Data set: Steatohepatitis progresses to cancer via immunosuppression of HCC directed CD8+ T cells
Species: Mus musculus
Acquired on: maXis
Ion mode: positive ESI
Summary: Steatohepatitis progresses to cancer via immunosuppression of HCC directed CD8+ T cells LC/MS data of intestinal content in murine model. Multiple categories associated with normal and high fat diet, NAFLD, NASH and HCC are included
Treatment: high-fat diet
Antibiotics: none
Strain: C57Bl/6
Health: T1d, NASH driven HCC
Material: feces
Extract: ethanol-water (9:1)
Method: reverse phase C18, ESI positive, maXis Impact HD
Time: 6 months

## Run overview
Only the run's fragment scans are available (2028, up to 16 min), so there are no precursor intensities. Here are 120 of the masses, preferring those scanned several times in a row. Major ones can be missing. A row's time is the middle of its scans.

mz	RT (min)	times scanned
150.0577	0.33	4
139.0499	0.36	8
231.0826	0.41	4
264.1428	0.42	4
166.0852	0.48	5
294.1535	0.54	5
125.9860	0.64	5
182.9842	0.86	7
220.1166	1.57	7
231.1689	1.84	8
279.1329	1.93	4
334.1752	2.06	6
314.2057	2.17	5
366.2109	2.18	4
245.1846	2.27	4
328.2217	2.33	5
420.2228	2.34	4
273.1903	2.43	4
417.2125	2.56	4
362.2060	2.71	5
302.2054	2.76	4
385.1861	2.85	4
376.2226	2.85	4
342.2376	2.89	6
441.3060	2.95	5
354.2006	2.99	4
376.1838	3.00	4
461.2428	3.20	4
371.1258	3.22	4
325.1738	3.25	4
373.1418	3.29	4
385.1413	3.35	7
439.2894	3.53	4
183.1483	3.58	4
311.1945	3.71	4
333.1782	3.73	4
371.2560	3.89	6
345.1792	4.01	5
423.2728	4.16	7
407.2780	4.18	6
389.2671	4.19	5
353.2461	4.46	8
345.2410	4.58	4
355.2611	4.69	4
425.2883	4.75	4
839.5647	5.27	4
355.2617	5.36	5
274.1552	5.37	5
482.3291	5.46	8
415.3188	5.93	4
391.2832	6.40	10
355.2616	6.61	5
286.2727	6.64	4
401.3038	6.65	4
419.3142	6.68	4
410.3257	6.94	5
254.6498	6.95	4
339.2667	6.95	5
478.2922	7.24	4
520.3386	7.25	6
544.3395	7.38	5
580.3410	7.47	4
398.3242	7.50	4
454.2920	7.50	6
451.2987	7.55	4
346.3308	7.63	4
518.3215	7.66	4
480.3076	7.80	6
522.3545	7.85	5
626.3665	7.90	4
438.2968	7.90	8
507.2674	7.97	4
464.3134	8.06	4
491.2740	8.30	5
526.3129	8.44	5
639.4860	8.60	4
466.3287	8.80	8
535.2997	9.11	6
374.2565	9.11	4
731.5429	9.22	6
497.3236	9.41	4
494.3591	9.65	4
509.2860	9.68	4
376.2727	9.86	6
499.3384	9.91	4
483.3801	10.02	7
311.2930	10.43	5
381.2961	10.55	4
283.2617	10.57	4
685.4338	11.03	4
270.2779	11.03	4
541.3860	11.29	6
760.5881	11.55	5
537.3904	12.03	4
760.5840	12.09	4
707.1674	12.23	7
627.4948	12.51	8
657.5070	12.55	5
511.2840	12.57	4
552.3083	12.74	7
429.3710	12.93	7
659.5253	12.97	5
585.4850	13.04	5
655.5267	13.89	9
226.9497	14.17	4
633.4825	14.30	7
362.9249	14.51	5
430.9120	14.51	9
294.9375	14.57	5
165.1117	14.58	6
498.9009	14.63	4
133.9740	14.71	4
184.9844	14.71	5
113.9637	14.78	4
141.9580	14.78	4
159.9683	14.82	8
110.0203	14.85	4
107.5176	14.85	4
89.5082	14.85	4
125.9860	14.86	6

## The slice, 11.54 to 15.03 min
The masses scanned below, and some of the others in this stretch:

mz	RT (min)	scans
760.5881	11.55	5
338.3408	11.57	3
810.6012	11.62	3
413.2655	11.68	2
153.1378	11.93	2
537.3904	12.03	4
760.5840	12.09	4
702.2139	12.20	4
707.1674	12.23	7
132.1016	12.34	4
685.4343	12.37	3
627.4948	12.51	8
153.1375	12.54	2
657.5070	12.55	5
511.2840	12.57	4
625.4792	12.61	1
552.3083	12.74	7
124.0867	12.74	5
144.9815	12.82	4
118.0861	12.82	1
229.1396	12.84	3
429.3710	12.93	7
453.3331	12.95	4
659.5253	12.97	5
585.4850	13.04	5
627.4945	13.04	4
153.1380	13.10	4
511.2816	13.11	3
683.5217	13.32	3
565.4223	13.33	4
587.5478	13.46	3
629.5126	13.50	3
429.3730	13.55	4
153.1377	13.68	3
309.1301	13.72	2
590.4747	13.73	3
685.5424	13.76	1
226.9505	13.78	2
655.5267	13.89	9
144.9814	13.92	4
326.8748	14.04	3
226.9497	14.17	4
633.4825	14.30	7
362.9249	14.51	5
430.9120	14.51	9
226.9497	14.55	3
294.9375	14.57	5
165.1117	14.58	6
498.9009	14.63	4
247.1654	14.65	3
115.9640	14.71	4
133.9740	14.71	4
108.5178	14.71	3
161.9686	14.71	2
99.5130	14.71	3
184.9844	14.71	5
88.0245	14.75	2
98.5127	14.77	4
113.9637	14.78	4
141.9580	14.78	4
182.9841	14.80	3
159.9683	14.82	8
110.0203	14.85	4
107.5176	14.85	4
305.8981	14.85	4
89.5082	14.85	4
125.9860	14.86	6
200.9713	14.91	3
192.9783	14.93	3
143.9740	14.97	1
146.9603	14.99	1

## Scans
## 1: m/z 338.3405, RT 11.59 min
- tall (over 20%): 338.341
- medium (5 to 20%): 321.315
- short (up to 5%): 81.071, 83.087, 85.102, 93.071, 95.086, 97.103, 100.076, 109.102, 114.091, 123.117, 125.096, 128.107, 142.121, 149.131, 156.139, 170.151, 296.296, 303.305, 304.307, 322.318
Ion C22H44NO+, likely [M+H]+ of C22H43NO; structure open. Confidence 0.96.
Peak assignments:
  m/z 81.071 C6H9+
  m/z 83.087 C6H11+
  m/z 85.102 C6H13+
  m/z 93.071 C7H9+
  m/z 95.086 C7H11+
  m/z 100.076 C5H10NO+
  m/z 109.102 C8H13+
  m/z 114.091 C6H12NO+
  m/z 123.117 C9H15+
  m/z 125.096 C8H13O+
  m/z 128.107 C7H14NO+
  m/z 149.131 C11H17+
  m/z 156.139 C9H18NO+
  m/z 296.296 C19H38NO+
  m/z 303.305 C22H39+
  m/z 321.315 C22H41O+
  m/z 338.341 C22H44NO+ (precursor)

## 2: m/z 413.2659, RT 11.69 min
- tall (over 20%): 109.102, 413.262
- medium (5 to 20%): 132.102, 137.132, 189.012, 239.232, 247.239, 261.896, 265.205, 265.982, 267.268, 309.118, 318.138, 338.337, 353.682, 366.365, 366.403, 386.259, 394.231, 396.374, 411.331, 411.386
Best ion formula, uncertain: C24H38NaO4+. This scan alone may not settle the call.

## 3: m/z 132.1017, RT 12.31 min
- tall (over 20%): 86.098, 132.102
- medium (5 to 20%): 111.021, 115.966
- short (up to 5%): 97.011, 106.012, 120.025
[M+H]+ of C6H13NO2; a weak lead is Leucine, CC(C)CC(N)C(=O)O or something close to it. Confidence 0.58. Likely class: Carboxylic acids and derivatives. This scan alone may not settle the call.
Peak assignments:
  m/z 86.098 C5H12N+
  m/z 132.102 C6H14NO2+ (precursor)

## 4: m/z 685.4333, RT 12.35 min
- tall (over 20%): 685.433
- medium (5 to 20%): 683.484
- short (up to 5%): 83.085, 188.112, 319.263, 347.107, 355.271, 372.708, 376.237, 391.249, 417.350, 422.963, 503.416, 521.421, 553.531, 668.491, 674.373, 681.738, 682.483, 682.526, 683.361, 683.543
Composition C42H63NaO4P+; not identified further. This ion alone may not settle the call.

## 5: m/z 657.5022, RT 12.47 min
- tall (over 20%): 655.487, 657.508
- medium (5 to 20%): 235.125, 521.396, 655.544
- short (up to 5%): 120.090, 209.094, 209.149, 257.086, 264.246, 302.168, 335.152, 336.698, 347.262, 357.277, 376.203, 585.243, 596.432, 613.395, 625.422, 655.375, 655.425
Best ion formula, uncertain: C39H70NaO6+. This scan alone may not settle the call.

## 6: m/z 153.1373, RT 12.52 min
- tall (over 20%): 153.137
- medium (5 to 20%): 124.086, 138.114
Best ion formula, uncertain: C9H17N2+. Confidence 0.76.

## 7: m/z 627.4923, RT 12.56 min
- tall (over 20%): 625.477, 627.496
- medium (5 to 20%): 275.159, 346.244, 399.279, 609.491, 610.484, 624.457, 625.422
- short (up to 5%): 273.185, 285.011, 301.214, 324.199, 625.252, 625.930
Best ion formula, uncertain: C38H68NaO5+. This ion alone may not settle the call.

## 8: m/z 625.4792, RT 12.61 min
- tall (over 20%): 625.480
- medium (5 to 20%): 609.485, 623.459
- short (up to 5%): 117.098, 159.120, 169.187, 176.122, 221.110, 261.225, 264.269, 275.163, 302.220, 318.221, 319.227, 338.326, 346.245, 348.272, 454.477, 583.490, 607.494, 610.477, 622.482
Composition C38H66NaO5+; not identified further. This ion alone may not settle the call.

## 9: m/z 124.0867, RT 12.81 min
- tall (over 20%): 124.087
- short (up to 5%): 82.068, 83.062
Composition C6H10N3+; not identified further. This scan alone may not settle the call.

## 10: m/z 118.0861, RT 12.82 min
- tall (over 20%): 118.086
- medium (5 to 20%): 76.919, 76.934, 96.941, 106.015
Best ion formula, uncertain: C5H12NO2+.

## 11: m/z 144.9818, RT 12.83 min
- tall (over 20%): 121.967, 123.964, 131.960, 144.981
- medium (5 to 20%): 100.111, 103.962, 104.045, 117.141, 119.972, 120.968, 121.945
Likely inorganic or metal-containing ion. Confidence 0.80.

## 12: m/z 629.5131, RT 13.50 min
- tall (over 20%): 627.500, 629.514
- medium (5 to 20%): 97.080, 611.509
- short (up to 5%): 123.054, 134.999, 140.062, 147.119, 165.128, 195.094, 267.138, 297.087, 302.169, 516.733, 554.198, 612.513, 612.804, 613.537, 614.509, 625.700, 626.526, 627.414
Best ion formula, uncertain: C40H69O5+. This scan alone may not settle the call.

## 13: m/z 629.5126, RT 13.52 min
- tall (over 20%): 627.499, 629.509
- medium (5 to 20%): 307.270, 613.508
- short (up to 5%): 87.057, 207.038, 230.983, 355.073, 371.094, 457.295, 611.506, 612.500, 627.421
Best ion formula, uncertain: C40H69O5+. This scan alone may not settle the call.

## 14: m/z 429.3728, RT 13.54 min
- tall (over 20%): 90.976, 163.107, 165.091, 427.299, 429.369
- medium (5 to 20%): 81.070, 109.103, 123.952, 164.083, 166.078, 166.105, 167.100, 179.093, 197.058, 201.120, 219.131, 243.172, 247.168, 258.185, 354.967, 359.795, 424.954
Best ion formula, uncertain: C29H49O2+.

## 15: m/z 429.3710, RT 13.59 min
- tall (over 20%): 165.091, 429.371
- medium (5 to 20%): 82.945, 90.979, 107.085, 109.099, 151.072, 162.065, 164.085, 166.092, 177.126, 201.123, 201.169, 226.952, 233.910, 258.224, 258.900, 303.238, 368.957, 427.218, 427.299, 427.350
Best ion formula, uncertain: C29H49O2+.

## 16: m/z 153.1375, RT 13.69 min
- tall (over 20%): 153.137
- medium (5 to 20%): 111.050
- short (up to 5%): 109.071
Best ion formula, uncertain: C9H17N2+. This scan alone may not settle the call.

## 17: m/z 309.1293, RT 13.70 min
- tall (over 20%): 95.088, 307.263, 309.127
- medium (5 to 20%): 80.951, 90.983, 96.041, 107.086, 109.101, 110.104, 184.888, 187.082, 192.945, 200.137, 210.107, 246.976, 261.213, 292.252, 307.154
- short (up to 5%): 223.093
By mass alone: 109.101 C8H13+, 107.086 C8H11+. Formula: undetermined. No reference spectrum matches.

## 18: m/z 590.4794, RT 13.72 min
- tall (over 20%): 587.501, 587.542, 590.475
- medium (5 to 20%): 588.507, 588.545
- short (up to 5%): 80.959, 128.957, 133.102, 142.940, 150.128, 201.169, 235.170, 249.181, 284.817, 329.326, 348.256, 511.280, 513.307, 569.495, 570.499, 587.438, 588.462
Best ion formula, uncertain: C34H65NNaO5+. This ion alone may not settle the call. Some main peaks are unassigned, so the spectrum may be mixed.

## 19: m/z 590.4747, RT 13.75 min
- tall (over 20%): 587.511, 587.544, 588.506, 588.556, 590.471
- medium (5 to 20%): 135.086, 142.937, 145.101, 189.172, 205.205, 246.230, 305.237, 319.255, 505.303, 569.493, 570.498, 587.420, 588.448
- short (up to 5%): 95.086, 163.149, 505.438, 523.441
Best ion formula, uncertain: C34H65NNaO5+. This scan alone may not settle the call. Some main peaks are unassigned, so the spectrum may be mixed.

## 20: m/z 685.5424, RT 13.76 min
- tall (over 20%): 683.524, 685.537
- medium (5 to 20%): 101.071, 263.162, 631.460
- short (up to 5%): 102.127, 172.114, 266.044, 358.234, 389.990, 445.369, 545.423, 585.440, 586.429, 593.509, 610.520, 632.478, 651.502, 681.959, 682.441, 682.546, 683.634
By mass alone: 102.127 C6H16N+, 101.071 C4H9N2O+. Formula: undetermined. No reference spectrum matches.

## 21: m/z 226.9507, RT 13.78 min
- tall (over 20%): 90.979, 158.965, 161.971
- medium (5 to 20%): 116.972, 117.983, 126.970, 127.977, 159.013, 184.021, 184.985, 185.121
Likely salt cluster ion. Confidence 0.80.

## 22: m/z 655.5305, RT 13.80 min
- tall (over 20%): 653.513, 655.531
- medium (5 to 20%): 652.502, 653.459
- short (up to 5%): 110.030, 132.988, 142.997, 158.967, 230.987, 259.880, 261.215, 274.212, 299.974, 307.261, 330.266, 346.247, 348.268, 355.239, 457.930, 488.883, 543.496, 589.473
Likely inorganic or metal-containing ion. This scan alone may not settle the call. Confidence 0.68.

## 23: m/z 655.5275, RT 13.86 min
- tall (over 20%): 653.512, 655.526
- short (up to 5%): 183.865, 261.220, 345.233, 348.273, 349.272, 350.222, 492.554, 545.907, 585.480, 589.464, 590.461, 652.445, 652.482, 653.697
Likely inorganic or metal-containing ion. This scan alone may not settle the call. Confidence 0.76.

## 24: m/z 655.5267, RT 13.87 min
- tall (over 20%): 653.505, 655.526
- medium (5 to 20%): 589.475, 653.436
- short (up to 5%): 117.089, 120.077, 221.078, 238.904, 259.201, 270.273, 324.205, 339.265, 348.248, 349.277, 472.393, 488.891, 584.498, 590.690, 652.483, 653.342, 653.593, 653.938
Likely inorganic or metal-containing ion. This scan alone may not settle the call. Confidence 0.75.

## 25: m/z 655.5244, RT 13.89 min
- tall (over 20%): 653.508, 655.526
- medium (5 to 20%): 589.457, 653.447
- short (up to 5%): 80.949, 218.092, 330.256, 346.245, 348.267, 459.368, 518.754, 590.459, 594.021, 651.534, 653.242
Likely inorganic or metal-containing ion. This scan alone may not settle the call. Confidence 0.75.

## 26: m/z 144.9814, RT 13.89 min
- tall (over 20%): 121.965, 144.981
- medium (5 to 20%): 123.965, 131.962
Likely inorganic or metal-containing ion. Confidence 0.80.

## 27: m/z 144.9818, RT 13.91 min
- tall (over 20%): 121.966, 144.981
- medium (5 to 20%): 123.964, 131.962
Likely inorganic or metal-containing ion. Confidence 0.80.

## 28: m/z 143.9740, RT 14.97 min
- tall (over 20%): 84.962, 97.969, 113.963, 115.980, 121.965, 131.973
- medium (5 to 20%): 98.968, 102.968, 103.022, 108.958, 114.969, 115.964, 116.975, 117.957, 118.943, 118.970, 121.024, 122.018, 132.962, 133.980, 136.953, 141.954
Mass differences fit CO to 115.980, CH2O to 113.963, CH2O2 to 97.969. Formula: undetermined. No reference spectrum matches.

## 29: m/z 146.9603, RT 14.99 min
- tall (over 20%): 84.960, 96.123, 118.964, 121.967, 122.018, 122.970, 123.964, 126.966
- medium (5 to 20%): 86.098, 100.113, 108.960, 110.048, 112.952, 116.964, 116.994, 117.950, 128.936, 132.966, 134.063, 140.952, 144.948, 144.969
Mass differences fit CO to 118.964. Formula: undetermined. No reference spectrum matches.

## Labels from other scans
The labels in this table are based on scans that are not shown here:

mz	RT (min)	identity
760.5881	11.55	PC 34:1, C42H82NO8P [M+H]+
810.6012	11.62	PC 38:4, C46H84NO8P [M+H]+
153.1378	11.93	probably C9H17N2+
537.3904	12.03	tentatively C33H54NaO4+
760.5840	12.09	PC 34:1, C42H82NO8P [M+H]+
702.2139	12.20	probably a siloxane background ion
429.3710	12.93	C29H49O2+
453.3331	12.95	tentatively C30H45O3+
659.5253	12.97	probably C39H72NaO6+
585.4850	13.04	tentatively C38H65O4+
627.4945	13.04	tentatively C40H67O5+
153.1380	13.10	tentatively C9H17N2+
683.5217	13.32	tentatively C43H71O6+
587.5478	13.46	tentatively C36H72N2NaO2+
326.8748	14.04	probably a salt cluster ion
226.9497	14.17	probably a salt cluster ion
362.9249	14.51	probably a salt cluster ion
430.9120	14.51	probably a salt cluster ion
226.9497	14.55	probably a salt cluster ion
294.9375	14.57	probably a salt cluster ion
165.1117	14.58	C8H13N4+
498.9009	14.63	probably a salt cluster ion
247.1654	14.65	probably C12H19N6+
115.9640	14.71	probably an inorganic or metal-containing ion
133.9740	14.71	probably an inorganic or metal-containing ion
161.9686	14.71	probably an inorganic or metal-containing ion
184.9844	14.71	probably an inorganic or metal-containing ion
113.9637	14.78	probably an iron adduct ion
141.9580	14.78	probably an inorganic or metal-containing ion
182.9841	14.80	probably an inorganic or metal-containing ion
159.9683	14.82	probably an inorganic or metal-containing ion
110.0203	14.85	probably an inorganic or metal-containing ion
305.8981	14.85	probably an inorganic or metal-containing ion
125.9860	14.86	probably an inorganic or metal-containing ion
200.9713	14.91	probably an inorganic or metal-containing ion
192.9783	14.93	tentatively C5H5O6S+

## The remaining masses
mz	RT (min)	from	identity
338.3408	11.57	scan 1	probably C22H43NO [M+H]+
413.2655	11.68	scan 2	tentatively C24H38NaO4+
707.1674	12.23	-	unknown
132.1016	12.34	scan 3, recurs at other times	tentatively Leucine or an isomer, C6H13NO2 [M+H]+ (perhaps background, or a peak's tail)
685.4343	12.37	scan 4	probably C42H63NaO4P+
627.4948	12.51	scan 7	tentatively C38H68NaO5+
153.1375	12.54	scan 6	tentatively C9H17N2+
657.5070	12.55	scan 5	tentatively C39H70NaO6+
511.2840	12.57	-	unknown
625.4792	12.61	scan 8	probably C38H66NaO5+
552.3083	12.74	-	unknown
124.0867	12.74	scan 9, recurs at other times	probably C6H10N3+ (perhaps background, or a peak's tail)
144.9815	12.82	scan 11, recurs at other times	probably an inorganic or metal-containing ion (perhaps background, or a peak's tail)
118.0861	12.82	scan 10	tentatively C5H12NO2+
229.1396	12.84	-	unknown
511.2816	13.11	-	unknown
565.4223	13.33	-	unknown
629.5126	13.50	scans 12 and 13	tentatively C40H69O5+
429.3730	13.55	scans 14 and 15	tentatively C29H49O2+
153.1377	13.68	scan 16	tentatively C9H17N2+
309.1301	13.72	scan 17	unknown
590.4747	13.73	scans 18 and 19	tentatively C34H65NNaO5+ (the spectrum may be mixed)
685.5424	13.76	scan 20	unknown
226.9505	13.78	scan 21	probably a salt cluster ion
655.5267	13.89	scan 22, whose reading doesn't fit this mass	unknown
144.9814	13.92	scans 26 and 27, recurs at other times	probably an inorganic or metal-containing ion (perhaps background, or a peak's tail)
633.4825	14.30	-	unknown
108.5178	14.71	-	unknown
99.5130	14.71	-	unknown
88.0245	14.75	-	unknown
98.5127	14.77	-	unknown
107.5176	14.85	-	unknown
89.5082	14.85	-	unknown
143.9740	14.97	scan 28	unknown
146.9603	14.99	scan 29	unknown